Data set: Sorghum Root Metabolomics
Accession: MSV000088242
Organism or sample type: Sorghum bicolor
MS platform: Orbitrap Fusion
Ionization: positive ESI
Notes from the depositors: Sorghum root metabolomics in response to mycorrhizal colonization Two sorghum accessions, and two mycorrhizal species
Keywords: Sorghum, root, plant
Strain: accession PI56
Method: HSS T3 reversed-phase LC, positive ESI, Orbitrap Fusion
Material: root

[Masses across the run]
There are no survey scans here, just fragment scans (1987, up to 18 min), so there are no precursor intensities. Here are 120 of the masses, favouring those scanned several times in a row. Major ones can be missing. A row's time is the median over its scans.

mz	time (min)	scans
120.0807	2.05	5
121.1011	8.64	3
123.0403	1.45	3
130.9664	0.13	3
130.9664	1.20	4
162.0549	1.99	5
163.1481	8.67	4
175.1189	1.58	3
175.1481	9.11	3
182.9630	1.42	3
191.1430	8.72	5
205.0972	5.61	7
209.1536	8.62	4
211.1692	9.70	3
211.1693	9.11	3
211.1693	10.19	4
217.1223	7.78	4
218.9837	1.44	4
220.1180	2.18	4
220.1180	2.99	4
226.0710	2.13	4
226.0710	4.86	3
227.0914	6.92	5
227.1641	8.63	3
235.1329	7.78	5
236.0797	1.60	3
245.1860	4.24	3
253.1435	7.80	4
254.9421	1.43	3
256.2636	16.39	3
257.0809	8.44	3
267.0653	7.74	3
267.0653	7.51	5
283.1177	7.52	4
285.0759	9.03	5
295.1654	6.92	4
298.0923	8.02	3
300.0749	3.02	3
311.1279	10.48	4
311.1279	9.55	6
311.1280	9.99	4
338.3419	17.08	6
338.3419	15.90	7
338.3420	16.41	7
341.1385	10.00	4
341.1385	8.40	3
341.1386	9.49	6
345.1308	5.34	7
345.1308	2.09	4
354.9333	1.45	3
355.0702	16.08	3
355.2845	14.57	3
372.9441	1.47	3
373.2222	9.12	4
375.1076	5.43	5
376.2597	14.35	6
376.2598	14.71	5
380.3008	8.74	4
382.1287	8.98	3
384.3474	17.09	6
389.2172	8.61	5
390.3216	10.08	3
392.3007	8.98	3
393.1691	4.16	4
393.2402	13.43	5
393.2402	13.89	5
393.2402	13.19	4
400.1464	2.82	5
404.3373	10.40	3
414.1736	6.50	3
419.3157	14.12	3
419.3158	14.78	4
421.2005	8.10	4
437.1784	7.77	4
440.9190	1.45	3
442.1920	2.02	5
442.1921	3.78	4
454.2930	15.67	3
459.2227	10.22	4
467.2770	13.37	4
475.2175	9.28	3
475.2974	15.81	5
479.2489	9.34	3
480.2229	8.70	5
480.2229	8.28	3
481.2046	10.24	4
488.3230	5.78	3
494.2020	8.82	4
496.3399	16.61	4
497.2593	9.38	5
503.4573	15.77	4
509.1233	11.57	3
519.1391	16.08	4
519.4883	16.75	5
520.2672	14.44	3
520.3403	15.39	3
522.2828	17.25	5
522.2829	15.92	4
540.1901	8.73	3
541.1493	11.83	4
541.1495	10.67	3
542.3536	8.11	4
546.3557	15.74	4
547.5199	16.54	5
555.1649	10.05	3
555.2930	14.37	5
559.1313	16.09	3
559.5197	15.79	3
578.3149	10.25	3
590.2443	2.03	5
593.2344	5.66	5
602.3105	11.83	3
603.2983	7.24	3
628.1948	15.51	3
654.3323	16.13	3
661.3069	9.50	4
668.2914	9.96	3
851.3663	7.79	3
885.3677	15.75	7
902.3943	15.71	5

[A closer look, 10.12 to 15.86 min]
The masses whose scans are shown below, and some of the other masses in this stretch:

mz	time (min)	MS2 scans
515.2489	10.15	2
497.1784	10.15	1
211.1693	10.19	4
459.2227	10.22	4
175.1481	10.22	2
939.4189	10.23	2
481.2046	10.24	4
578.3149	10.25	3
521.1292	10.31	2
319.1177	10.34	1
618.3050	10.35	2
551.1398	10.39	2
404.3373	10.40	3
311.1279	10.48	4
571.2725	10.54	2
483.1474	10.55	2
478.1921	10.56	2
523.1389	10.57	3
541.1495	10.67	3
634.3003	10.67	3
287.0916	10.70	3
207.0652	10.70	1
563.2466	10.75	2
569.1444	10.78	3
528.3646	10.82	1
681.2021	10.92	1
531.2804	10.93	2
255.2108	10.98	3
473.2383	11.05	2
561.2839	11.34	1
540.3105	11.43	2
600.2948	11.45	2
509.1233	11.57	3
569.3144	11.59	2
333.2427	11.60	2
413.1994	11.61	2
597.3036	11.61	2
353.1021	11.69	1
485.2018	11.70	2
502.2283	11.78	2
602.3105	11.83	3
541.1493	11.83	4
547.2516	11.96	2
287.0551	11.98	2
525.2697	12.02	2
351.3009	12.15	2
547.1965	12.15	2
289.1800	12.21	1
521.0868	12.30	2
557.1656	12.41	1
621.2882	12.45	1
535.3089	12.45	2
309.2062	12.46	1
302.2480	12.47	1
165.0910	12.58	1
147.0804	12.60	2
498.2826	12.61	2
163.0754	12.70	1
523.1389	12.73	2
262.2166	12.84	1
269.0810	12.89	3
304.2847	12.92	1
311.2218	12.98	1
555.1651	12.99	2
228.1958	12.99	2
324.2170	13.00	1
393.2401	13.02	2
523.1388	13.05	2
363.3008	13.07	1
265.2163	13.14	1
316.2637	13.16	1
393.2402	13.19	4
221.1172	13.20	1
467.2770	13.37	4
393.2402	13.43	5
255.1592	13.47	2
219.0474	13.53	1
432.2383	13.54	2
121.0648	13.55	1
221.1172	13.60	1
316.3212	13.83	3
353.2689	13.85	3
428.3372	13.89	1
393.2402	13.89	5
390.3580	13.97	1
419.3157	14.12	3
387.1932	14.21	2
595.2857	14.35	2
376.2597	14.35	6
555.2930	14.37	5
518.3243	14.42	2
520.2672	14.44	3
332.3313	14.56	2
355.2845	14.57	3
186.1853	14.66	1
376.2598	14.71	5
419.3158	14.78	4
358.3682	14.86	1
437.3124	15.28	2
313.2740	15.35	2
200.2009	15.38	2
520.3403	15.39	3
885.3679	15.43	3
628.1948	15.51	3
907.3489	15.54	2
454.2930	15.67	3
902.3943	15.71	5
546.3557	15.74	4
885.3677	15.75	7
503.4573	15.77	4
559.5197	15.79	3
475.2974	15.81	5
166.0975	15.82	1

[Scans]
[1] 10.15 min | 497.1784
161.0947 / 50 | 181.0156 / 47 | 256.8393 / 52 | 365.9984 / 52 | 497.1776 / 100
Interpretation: Tentative composition C22H34KO10+. Another ion of the same compound would help confirm this. Some main peaks are unassigned, so the spectrum may be mixed.

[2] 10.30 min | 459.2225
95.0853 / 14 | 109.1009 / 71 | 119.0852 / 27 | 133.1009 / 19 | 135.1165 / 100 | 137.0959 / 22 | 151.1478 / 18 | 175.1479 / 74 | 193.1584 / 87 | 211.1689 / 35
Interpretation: Tentatively CC1=CC(=O)CC(C)(C)C1CCC(C)OC1OC(COC(=O)CC(=O)O)C(O)C(O)C1O or a related isomer (C22H34O10, [M+H]+). (p = 0.69). Class: Fatty Acyls.
Annotated peaks: 211.1689 = C13H23O2+; 193.1584 = C13H21O+; 175.1479 = C13H19+; 151.1478 = C11H19+; 137.0959 = C9H13O+; 135.1165 = C10H15+; 133.1009 = C10H13+; 119.0852 = C9H11+; 109.1009 = C8H13+; 95.0853 = C7H11+

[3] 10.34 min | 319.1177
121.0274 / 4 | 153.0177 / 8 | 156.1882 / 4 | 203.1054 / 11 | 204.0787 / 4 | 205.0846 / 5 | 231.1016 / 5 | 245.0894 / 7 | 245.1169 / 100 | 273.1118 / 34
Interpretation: Likely formula C17H18O6 ([M+H]+, ion C17H19O6+). (p = 0.71).
Annotated peaks: 273.1118 = C16H17O4+ (CH2O2 lost); 245.1169 = C15H17O3+ (C2H2O3 lost); 231.1016 = C14H15O3+ (C3H4O3 lost); 205.0846 = C12H13O3+ (C5H6O3 lost); 203.1054 = C13H15O2+ (C4H4O4 lost); 153.0177 = C7H5O4+ (C10H14O2 lost); 121.0274 = C7H5O2+ (C10H14O4 lost)

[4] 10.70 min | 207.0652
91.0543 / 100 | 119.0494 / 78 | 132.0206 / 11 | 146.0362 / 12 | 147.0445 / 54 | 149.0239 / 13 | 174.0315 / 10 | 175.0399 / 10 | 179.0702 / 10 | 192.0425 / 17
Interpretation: Tentative composition C11H11O4+. The call may need more than this one scan. (p = 0.66).
Annotated peaks: 179.0702 = C10H11O3+ (CO lost); 147.0445 = C9H7O2+ (C2H4O2 lost); 146.0362 = C9H6O2+•; 119.0494 = C8H7O+ (C3H4O3 lost); 91.0543 = C7H7+ (C4H4O4 lost)

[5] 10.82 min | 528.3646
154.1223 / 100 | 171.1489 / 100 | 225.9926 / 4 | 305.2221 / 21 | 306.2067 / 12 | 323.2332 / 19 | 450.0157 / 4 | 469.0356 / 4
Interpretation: Fragments with one fitting formula: 171.1489 C9H19N2O+, 154.1223 C9H16NO+.

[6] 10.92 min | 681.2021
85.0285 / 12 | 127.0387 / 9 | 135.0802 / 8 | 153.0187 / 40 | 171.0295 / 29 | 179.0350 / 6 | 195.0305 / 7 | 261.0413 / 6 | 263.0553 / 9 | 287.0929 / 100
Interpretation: Fragments with one fitting formula: 135.0802 C9H11O+, 127.0387 C6H7O3+, 85.0285 C4H5O2+.

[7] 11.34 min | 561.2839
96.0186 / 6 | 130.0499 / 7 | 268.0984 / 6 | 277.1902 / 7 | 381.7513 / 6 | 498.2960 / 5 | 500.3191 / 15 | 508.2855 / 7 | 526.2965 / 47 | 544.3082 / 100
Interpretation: Fragments with one fitting formula: 130.0499 C5H8NO3+, 96.0186 C3H2N3O+.

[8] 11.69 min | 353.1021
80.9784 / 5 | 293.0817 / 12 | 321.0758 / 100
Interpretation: Tentative composition C20H17O6+.

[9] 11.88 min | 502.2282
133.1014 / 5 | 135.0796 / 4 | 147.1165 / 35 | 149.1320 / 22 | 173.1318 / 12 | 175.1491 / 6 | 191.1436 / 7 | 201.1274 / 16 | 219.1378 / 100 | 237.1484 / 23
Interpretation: Likely formula C23H32O11 ([M+NH4]+, ion C23H36NO11+). (p = 0.98).
Annotated peaks: 237.1484 = C14H21O3+; 219.1378 = C14H19O2+; 201.1274 = C14H17O+; 173.1318 = C13H17+; 149.1320 = C11H17+; 147.1165 = C11H15+; 133.1014 = C10H13+

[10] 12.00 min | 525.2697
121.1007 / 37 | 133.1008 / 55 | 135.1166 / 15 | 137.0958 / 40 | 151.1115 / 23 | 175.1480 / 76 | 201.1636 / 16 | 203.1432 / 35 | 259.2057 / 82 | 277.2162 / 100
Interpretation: Ion formula C27H41O10+; adduct and structure open. (p = 0.92).
Annotated peaks: 277.2162 = C18H29O2+; 259.2057 = C18H27O+; 203.1432 = C14H19O+; 201.1636 = C15H21+; 175.1480 = C13H19+; 151.1115 = C10H15O+; 137.0958 = C9H13O+; 135.1166 = C10H15+; 133.1008 = C10H13+; 121.1007 = C9H13+

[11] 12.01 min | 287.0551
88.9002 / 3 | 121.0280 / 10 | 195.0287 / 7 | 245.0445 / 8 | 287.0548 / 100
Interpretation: Ion formula C15H11O6+; adduct and structure open. (p = 0.99).
Annotated peaks: 287.0548 = C15H11O6+ precursor; 245.0445 = C13H9O5+ (C2H2O lost); 195.0287 = C9H7O5+ (C6H4O lost); 121.0280 = C7H5O2+ (C8H6O4 lost)

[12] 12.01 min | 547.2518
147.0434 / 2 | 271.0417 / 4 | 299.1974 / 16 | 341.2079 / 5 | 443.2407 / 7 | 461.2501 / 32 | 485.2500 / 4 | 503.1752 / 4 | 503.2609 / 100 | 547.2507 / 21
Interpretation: Likely formula C27H40O10 ([M+Na]+, ion C27H40NaO10+). (p = 0.98).
Annotated peaks: 547.2507 = C27H40NaO10+ precursor; 503.2609 = C26H40NaO8+ (CO2 lost); 485.2500 = C26H38NaO7+ (CH2O3 lost); 461.2501 = C24H38NaO7+ (C3H2O3 lost); 443.2407 = C26H35O6+; 341.2079 = C20H30NaO3+; 299.1974 = C18H28NaO2+

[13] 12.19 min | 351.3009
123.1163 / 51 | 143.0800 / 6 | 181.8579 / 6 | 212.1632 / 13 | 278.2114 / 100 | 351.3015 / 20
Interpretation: Likely formula C21H38N2O2 ([M+H]+, ion C21H39N2O2+). (p = 0.94).
Candidates for C21H38N2O2 [M+H]+, with the chance of each: CCCCCCCCC1CC(=O)N(C2CC(C)(C)NC(C)(C)C2)C1=O, p=0.23; CCC1C(=O)N(C2CC(C)(C)NC(C)(C)C2)C(=O)C1C(C)(CC)CC, p=0.05; CCC(C)(C)CC1C(=O)N(C2CC(C)(C)NC(C)(C)C2)C(=O)C1(C)C, p=0.04; other, p=0.68
Annotated peaks: 351.3015 = C21H39N2O2+ precursor; 278.2114 = C17H28NO2+ (C4H11N lost); 212.1632 = C12H22NO2+ (C9H17N lost); 123.1163 = C9H15+

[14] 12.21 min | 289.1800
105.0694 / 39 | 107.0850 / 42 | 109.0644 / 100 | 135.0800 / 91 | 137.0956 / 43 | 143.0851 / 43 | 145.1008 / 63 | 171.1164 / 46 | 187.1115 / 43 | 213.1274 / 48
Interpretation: Ion formula C18H25O3+; adduct and structure open. (p = 1.00).
Annotated peaks: 213.1274 = C15H17O+ (C3H8O2 lost); 187.1115 = C13H15O+ (C5H10O2 lost); 171.1164 = C13H15+ (C5H10O3 lost); 145.1008 = C11H13+ (C7H12O3 lost); 143.0851 = C11H11+ (C7H14O3 lost); 137.0956 = C9H13O+ (C9H12O2 lost); 135.0800 = C9H11O+ (C9H14O2 lost); 109.0644 = C7H9O+ (C11H16O2 lost); 107.0850 = C8H11+ (C10H14O3 lost); 105.0694 = C8H9+ (C10H16O3 lost)

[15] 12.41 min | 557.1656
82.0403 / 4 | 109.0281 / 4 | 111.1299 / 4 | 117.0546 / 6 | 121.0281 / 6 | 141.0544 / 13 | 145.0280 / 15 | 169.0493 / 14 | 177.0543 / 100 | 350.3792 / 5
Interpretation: Ion formula C28H29O12+; adduct and structure open. (p = 0.91).
Annotated peaks: 177.0543 = C10H9O3+; 169.0493 = C8H9O4+; 145.0280 = C9H5O2+; 141.0544 = C7H9O3+; 121.0281 = C7H5O2+; 117.0546 = C5H9O3+; 109.0281 = C6H5O2+

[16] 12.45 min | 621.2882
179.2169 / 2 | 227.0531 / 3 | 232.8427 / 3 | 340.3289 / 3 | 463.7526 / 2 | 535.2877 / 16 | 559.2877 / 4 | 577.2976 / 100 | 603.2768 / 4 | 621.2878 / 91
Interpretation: Likely formula C30H46O12 ([M+Na]+, ion C30H46NaO12+). (p = 0.95).
Annotated peaks: 621.2878 = C30H46NaO12+ precursor; 603.2768 = C30H44NaO11+ (H2O lost); 577.2976 = C29H46NaO10+ (CO2 lost); 559.2877 = C29H44NaO9+ (CH2O3 lost); 535.2877 = C29H43O9+ (CH3NaO3 lost)

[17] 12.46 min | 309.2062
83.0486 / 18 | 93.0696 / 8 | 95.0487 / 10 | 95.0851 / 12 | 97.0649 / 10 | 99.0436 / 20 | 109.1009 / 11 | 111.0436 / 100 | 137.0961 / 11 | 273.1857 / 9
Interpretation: Ion formula C18H29O4+; adduct and structure open. (p = 0.99).
Annotated peaks: 137.0961 = C9H13O+ (C9H16O3 lost); 111.0436 = C6H7O2+ (C12H22O2 lost); 109.1009 = C8H13+; 99.0436 = C5H7O2+; 97.0649 = C6H9O+; 95.0851 = C7H11+; 95.0487 = C6H7O+; 93.0696 = C7H9+; 83.0486 = C5H7O+

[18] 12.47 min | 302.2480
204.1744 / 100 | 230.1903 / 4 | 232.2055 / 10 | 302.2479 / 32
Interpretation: Ion formula C20H32NO+; adduct and structure open. (p = 1.00).
Annotated peaks: 302.2479 = C20H32NO+ precursor; 232.2055 = C16H26N+ (C4H6O lost); 230.1903 = C16H24N+ (C4H8O lost); 204.1744 = C14H22N+ (C6H10O lost)

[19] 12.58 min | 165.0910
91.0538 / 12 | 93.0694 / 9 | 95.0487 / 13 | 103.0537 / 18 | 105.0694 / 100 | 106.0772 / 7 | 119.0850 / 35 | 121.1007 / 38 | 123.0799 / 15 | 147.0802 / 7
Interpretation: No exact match. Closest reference: 6-Methylcoumarin, Cc1ccc2oc(=O)ccc2c1 ([M+H]+ 161.0597), shifted by +4.0313 (+H4). Formula C10H12O2, [M+H]+. Probably four more hydrogens; the site is not known. Treat the relationship as a lead only.
Annotated peaks: 121.1007 = C9H13+ (CO2 lost); 119.0850 = C9H11+ (CH2O2 lost); 105.0694 = C8H9+ (C2H4O2 lost); 103.0537 = C8H7+ (C2H6O2 lost); 95.0487 = C6H7O+ (C4H6O lost); 91.0538 = C7H7+ (C3H6O2 lost)

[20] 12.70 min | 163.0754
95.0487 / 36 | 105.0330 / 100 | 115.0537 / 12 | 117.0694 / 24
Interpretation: Likely formula C10H10O2 ([M+H]+, ion C10H11O2+). (p = 0.99).
Candidates for C10H10O2 [M+H]+, with the chance of each: Benzoylacetone, CC(=O)CC(=O)c1ccccc1, p=0.37; Allyl benzoate, C=CCOC(=O)c1ccccc1, p=0.07; 2-hydroxy-1-phenylbut-3-en-1-one, C=CC(O)C(=O)c1ccccc1, p=0.04; other, p=0.52
Annotated peaks: 117.0694 = C9H9+ (CH2O2 lost); 115.0537 = C9H7+ (CH4O2 lost); 105.0330 = C7H5O+ (C3H6O lost); 95.0487 = C6H7O+ (C4H4O lost)

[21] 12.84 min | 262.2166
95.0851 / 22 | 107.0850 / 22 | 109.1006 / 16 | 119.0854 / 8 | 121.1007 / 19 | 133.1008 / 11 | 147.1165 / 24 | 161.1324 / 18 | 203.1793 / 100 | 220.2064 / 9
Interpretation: Ion formula C17H28NO+; adduct and structure open. (p = 0.99).
Annotated peaks: 203.1793 = C15H23+ (C2H5NO lost); 161.1324 = C12H17+ (C5H11NO lost); 147.1165 = C11H15+ (C6H13NO lost); 133.1008 = C10H13+ (C7H15NO lost); 121.1007 = C9H13+ (C8H15NO lost); 119.0854 = C9H11+ (C8H17NO lost); 109.1006 = C8H13+ (C9H15NO lost); 107.0850 = C8H11+ (C9H17NO lost); 95.0851 = C7H11+ (C10H17NO lost)

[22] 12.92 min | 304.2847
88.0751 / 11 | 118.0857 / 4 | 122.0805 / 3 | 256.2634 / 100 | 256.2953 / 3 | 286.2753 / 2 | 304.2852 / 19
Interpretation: Ion formula C17H38NO3+; adduct and structure open. (p = 1.00).
Annotated peaks: 304.2852 = C17H38NO3+ precursor; 256.2634 = C16H34NO+ (CH4O2 lost); 118.0857 = C5H12NO2+ (C12H26O lost); 88.0751 = C4H10NO+

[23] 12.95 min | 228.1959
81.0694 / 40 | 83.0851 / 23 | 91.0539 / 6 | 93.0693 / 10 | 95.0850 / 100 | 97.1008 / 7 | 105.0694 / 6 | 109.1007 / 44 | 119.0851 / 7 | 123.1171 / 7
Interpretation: Ion formula C13H26NO2+; adduct and structure open. (p = 1.00).
Annotated peaks: 123.1171 = C9H15+ (C4H11NO2 lost); 119.0851 = C9H11+; 109.1007 = C8H13+ (C5H13NO2 lost); 105.0694 = C8H9+; 97.1008 = C7H13+ (C6H13NO2 lost); 95.0850 = C7H11+ (C6H15NO2 lost); 93.0693 = C7H9+; 91.0539 = C7H7+; 83.0851 = C6H11+ (C7H15NO2 lost); 81.0694 = C6H9+ (C7H17NO2 lost)

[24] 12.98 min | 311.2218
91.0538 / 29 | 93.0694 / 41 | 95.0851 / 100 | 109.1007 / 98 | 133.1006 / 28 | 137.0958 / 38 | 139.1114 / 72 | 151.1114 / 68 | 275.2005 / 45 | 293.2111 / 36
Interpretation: Ion formula C18H31O4+; adduct and structure open. (p = 1.00).
Annotated peaks: 293.2111 = C18H29O3+ (H2O lost); 275.2005 = C18H27O2+ (2 H2O lost); 151.1114 = C10H15O+ (C8H16O3 lost); 139.1114 = C9H15O+ (C9H16O3 lost); 137.0958 = C9H13O+ (C9H18O3 lost); 133.1006 = C10H13+ (C8H18O4 lost); 109.1007 = C8H13+; 95.0851 = C7H11+; 93.0694 = C7H9+; 91.0538 = C7H7+

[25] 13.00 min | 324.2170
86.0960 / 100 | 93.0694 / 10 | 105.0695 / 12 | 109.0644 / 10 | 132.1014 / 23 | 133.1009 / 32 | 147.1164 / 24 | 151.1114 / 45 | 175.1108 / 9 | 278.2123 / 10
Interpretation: [M+H]+ of C18H29NO4. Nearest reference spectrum JA-L-Ile, CCC=CCC1C(=O)CCC1CC(=O)NC(C(=O)O)C(C)CC; the fit is partial, so an isomer is as likely.
Annotated peaks: 175.1108 = C12H15O+ (C6H15NO3 lost); 151.1114 = C10H15O+ (C8H15NO3 lost); 147.1164 = C11H15+ (C7H15NO4 lost); 133.1009 = C10H13+ (C8H17NO4 lost); 132.1014 = C6H14NO2+ (C12H16O2 lost); 109.0644 = C7H9O+; 105.0695 = C8H9+; 93.0694 = C7H9+; 86.0960 = C5H12N+

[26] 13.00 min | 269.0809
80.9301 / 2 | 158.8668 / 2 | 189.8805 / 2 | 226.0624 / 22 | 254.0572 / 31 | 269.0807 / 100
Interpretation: Likely formula C16H12O4 ([M+H]+, ion C16H13O4+). (p = 0.92).
Candidates for C16H12O4 [M+H]+, with the chance of each: Tectochrysin, COc1cc(O)c2c(=O)cc(-c3ccccc3)oc2c1, p=0.27; Trigraecum, COc1cc2c(=O)cc(-c3ccccc3)oc2cc1O, p=0.04; other, p=0.69
Annotated peaks: 269.0807 = C16H13O4+ precursor; 254.0572 = C15H10O4+•; 226.0624 = C14H10O3+•

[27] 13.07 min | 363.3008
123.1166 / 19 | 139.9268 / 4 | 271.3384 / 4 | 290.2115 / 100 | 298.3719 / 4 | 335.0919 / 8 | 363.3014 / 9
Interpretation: Ion formula C22H39N2O2+; adduct and structure open. (p = 0.98).
Annotated peaks: 363.3014 = C22H39N2O2+ precursor; 290.2115 = C18H28NO2+ (C4H11N lost); 123.1166 = C9H15+

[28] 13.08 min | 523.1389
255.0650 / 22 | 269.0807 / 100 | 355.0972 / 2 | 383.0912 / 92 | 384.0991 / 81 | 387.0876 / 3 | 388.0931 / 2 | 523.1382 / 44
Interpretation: Tentative composition C31H23O8+. (p = 0.62).
Annotated peaks: 523.1382 = C31H23O8+ precursor; 384.0991 = C24H16O5+•; 383.0912 = C24H15O5+ (C7H8O3 lost); 269.0807 = C16H13O4+; 255.0650 = C15H11O4+

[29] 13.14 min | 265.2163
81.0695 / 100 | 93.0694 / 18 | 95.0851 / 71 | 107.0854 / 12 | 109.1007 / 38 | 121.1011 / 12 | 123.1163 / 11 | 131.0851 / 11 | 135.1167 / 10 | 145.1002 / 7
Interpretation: Ion formula C17H29O2+; adduct and structure open. (p = 1.00).
Annotated peaks: 145.1002 = C11H13+; 135.1167 = C10H15+ (C7H14O2 lost); 131.0851 = C10H11+; 123.1163 = C9H15+ (C8H14O2 lost); 121.1011 = C9H13+ (C8H16O2 lost); 109.1007 = C8H13+ (C9H16O2 lost); 107.0854 = C8H11+ (C9H18O2 lost); 95.0851 = C7H11+ (C10H18O2 lost); 93.0694 = C7H9+ (C10H20O2 lost); 81.0695 = C6H9+ (C11H20O2 lost)

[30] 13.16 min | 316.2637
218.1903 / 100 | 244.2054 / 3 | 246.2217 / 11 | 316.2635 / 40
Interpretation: Ion formula C21H34NO+; adduct and structure open. (p = 0.99).
Annotated peaks: 316.2635 = C21H34NO+ precursor; 246.2217 = C17H28N+ (C4H6O lost); 218.1903 = C15H24N+ (C6H10O lost)

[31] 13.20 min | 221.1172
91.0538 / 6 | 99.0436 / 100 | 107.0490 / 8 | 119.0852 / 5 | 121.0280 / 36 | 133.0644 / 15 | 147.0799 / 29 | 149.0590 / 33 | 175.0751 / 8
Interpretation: Ion formula C13H17O3+; adduct and structure open. (p = 1.00).
Annotated peaks: 175.0751 = C11H11O2+ (C2H6O lost); 149.0590 = C9H9O2+ (C4H8O lost); 147.0799 = C10H11O+ (C3H6O2 lost); 133.0644 = C9H9O+ (C4H8O2 lost); 121.0280 = C7H5O2+ (C6H12O lost); 119.0852 = C9H11+ (C4H6O3 lost); 107.0490 = C7H7O+ (C6H10O2 lost); 99.0436 = C5H7O2+ (C8H10O lost); 91.0538 = C7H7+ (C6H10O3 lost)

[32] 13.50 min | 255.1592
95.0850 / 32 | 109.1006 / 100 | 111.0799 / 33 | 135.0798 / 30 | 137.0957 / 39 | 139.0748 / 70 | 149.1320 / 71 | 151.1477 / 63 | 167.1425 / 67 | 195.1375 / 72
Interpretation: Ion formula C14H23O4+; adduct and structure open. (p = 0.99).
Annotated peaks: 195.1375 = C12H19O2+ (C2H4O2 lost); 167.1425 = C11H19O+ (C3H4O3 lost); 151.1477 = C11H19+ (C3H4O4 lost); 149.1320 = C11H17+ (C3H6O4 lost); 139.0748 = C8H11O2+ (C6H12O2 lost); 137.0957 = C9H13O+ (C5H10O3 lost); 135.0798 = C9H11O+ (C5H12O3 lost); 111.0799 = C7H11O+ (C7H12O3 lost); 109.1006 = C8H13+ (C6H10O4 lost); 95.0850 = C7H11+ (C7H12O4 lost)

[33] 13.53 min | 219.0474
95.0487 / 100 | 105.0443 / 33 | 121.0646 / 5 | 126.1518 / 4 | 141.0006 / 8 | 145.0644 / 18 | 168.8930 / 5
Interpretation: C12H10O2S, seen as [M+H]+; assigned to Diphenylsulfone, O=S(=O)(c1ccccc1)c1ccccc1. (p = 0.96).
Candidates for C12H10O2S [M+H]+, with the chance of each: Diphenylsulfone, O=S(=O)(c1ccccc1)c1ccccc1, p=0.96; other, p=0.04
Annotated peaks: 145.0644 = C10H9O+ (C2H2OS lost); 141.0006 = C6H5O2S+ (*S(=O)(=O)c1ccccc1); 121.0646 = C8H9O+ (C4H2OS lost); 95.0487 = C6H7O+ (C6H4OS lost)

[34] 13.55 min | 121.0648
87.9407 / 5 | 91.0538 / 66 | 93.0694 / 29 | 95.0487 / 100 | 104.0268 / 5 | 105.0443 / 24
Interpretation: Ion formula C8H9O+; adduct and structure open. (p = 1.00). Class: Benzene and substituted derivatives.
Annotated peaks: 95.0487 = C6H7O+ (C2H2 lost); 93.0694 = C7H9+ (CO lost); 91.0538 = C7H7+ (CH2O lost)

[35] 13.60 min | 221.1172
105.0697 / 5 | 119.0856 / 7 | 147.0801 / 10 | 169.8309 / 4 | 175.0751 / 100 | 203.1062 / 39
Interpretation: Likely formula C13H16O3 ([M+H]+, ion C13H17O3+). (p = 0.97).
Annotated peaks: 203.1062 = C13H15O2+ (H2O lost); 175.0751 = C11H11O2+ (C2H6O lost); 147.0801 = C10H11O+ (C3H6O2 lost); 119.0856 = C9H11+ (C4H6O3 lost); 105.0697 = C8H9+ (C5H8O3 lost)

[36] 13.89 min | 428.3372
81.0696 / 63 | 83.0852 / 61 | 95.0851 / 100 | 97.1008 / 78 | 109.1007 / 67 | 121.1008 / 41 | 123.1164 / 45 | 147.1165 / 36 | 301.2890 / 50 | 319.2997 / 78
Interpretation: Ion formula C24H46NO5+; adduct and structure open. (p = 0.96).
Annotated peaks: 301.2890 = C22H37+; 147.1165 = C11H15+; 123.1164 = C9H15+; 121.1008 = C9H13+; 109.1007 = C8H13+; 97.1008 = C7H13+; 95.0851 = C7H11+; 83.0852 = C6H11+; 81.0696 = C6H9+

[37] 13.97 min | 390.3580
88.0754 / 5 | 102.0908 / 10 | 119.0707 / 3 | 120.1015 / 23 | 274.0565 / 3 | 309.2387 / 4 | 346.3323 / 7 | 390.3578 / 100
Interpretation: Ion formula C22H48NO4+; adduct and structure open. (p = 0.91).
Annotated peaks: 390.3578 = C22H48NO4+ precursor; 120.1015 = C5H14NO2+; 119.0707 = C5H11O3+; 102.0908 = C5H12NO+; 88.0754 = C4H10NO+

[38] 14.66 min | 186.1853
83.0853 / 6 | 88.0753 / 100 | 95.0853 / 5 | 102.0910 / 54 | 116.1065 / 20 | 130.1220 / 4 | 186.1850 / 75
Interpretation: Likely formula C11H23NO ([M+H]+, ion C11H24NO+). (p = 1.00).
Candidates for C11H23NO [M+H]+, with the chance of each: undecanamide, CCCCCCCCCCC(N)=O, p=0.49; other, p=0.51
Annotated peaks: 186.1850 = C11H24NO+ precursor; 116.1065 = C6H14NO+ (C5H10 lost); 102.0910 = C5H12NO+ (C6H12 lost); 95.0853 = C7H11+; 88.0753 = C4H10NO+ (C7H14 lost); 83.0853 = C6H11+ (C5H13NO lost)

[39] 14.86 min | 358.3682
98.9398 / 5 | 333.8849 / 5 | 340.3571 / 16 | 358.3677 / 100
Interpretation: Ion formula C22H48NO2+; adduct and structure open. (p = 0.99).
Annotated peaks: 358.3677 = C22H48NO2+ precursor; 340.3571 = C22H46NO+ (H2O lost)

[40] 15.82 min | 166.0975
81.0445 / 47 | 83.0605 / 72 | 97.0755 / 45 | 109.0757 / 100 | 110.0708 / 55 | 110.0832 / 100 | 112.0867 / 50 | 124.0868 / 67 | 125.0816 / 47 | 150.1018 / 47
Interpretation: Likely formula C8H11N3O ([M+H]+, ion C8H12N3O+). (p = 0.87).
Annotated peaks: 124.0868 = C6H10N3+ (C2H2O lost); 112.0867 = C5H10N3+ (C3H2O lost); 110.0708 = C5H8N3+ (C3H4O lost); 109.0757 = C6H9N2+ (C2H3NO lost); 97.0755 = C5H9N2+ (C3H3NO lost); 83.0605 = C4H7N2+ (C4H5NO lost); 81.0445 = C4H5N2+ (C4H7NO lost)

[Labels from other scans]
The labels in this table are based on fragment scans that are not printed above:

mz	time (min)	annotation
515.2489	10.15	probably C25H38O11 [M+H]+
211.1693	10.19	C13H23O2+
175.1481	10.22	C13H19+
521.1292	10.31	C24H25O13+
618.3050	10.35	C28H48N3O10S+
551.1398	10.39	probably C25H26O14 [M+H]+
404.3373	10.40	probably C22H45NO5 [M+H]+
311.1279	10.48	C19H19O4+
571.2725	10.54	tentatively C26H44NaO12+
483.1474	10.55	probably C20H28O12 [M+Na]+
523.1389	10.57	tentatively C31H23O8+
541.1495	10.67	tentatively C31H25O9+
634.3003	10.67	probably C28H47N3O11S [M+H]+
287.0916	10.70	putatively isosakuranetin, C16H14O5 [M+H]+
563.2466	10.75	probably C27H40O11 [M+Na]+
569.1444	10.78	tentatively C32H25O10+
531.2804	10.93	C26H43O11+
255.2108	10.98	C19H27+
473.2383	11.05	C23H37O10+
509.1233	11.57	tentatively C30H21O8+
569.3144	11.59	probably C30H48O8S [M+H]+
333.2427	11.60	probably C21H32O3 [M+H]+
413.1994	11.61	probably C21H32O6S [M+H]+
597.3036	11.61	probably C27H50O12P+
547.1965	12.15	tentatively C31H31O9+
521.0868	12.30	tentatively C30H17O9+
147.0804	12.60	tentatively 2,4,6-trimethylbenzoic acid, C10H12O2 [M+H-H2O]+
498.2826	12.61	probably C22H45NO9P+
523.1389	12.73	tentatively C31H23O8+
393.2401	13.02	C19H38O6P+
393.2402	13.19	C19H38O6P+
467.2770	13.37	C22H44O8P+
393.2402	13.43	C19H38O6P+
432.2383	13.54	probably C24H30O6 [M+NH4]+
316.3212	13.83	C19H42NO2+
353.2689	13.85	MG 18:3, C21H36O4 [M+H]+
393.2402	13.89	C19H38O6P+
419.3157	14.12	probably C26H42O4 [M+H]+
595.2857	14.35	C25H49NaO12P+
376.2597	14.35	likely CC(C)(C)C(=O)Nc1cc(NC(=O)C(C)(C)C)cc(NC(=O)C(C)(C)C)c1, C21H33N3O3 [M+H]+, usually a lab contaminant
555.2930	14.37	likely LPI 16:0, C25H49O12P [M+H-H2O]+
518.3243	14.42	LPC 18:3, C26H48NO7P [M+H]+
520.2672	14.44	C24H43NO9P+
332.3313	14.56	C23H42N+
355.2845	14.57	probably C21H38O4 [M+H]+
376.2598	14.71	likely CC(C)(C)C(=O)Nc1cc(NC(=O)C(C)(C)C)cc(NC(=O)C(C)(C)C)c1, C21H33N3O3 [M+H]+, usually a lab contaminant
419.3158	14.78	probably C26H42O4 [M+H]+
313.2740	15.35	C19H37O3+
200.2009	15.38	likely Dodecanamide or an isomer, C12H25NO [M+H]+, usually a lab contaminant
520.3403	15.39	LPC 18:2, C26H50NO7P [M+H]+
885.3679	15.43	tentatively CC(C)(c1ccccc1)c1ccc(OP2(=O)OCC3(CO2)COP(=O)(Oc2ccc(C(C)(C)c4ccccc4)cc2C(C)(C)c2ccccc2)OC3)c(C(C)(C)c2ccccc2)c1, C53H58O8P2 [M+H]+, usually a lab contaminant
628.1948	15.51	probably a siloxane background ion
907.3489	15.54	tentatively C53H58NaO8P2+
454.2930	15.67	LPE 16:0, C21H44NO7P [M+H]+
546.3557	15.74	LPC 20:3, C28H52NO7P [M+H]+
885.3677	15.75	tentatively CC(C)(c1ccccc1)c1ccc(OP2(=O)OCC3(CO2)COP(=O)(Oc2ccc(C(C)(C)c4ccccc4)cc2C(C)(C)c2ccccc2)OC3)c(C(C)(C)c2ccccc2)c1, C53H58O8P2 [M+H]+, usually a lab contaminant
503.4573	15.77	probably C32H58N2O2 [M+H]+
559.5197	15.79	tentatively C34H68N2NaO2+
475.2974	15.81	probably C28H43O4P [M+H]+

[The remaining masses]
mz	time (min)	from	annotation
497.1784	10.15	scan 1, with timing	probably [M+K]+ of the molecule that gives 459.2227 (C22H34O10)
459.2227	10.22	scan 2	tentatively CC1=CC(=O)CC(C)(C)C1CCC(C)OC1OC(COC(=O)CC(=O)O)C(O)C(O)C1O or an isomer, C22H34O10 [M+H]+
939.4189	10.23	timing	probably [2M+Na]+ of the molecule that gives 459.2227 (C22H34O10)
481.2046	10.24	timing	probably [M+Na]+ of the molecule that gives 459.2227 (C22H34O10)
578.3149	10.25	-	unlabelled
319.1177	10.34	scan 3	probably C17H18O6 [M+H]+
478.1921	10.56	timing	probably [M+NH4]+ of the molecule that gives 483.1474 (C20H28O12)
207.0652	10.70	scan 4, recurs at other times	tentatively C11H11O4+ (perhaps background, or a peak's tail)
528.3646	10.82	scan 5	unlabelled
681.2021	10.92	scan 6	unlabelled
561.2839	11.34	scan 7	unlabelled
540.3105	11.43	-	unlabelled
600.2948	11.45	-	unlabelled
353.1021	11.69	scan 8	tentatively C20H17O6+
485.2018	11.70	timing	probably [M+H]+ of the molecule that gives 502.2283 (C23H32O11)
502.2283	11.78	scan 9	probably C23H32O11 [M+NH4]+
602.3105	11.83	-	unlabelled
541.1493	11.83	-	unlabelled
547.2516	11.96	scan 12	probably C27H40O10 [M+Na]+
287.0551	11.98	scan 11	C15H11O6+
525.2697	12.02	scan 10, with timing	probably [M+H]+ of the molecule that gives 547.2516 (C27H40O10)
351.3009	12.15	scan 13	probably C21H38N2O2 [M+H]+
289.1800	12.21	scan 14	C18H25O3+
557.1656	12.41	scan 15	C28H29O12+
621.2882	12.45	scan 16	probably C30H46O12 [M+Na]+
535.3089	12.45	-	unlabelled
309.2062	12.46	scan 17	C18H29O4+
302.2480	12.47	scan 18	C20H32NO+
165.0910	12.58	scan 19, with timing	probably [M+H]+ of the molecule that gives 147.0804 (tentatively 2,4,6-trimethylbenzoic acid)
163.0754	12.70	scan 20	probably C10H10O2 [M+H]+
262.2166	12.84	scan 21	C17H28NO+
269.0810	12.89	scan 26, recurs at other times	probably C16H12O4 [M+H]+ (perhaps background, or a peak's tail)
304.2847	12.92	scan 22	C17H38NO3+
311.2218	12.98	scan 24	C18H31O4+
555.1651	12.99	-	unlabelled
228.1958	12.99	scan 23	C13H26NO2+
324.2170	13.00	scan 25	tentatively JA-L-Ile or an isomer, C18H29NO4 [M+H]+
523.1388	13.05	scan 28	tentatively C31H23O8+
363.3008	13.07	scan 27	C22H39N2O2+
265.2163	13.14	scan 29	C17H29O2+
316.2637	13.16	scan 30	C21H34NO+
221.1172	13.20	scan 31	C13H17O3+
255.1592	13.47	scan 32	C14H23O4+
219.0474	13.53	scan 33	Diphenylsulfone, C12H10O2S [M+H]+, usually a lab contaminant
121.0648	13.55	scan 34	C8H9O+
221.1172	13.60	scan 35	probably C13H16O3 [M+H]+
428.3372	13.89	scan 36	C24H46NO5+
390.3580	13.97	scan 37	C22H48NO4+
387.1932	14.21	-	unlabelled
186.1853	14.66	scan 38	probably C11H23NO [M+H]+
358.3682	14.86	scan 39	C22H48NO2+
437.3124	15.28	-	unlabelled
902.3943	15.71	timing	probably [M+NH4]+ of the molecule that gives 885.3677 (C53H58O8P2), usually a lab contaminant
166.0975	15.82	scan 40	probably C8H11N3O [M+H]+

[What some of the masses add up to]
- At 10.22 min, 4 masses probably come from one molecule, tentatively CC1=CC(=O)CC(C)(C)C1CCC(C)OC1OC(COC(=O)CC(=O)O)C(O)C(O)C1O or an isomer (C22H34O10): 459.2227 [M+H]+, 481.2046 [M+Na]+, 497.1784 [M+K]+ and 939.4189 [2M+Na]+.
- At 10.55 min, 2 masses probably come from one molecule, C20H28O12: 483.1474 [M+Na]+ and 478.1921 [M+NH4]+.
- At 11.78 min, 2 masses probably come from one molecule, C23H32O11: 502.2283 [M+NH4]+ and 485.2018 [M+H]+.
- At 11.96 min, 2 masses probably come from one molecule, C27H40O10: 547.2516 [M+Na]+ and 525.2697 [M+H]+.
- At 12.60 min, 2 masses probably come from one molecule, tentatively 2,4,6-trimethylbenzoic acid (C10H12O2): 147.0804 [M+H-H2O]+ and 165.0910 [M+H]+.
- At 15.75 min, 2 masses probably come from one molecule, tentatively CC(C)(c1ccccc1)c1ccc(OP2(=O)OCC3(CO2)COP(=O)(Oc2ccc(C(C)(C)c4ccccc4)cc2C(C)(C)c2ccccc2)OC3)c(C(C)(C)c2ccccc2)c1 (C53H58O8P2), usually a lab contaminant: 885.3677 [M+H]+ and 902.3943 [M+NH4]+.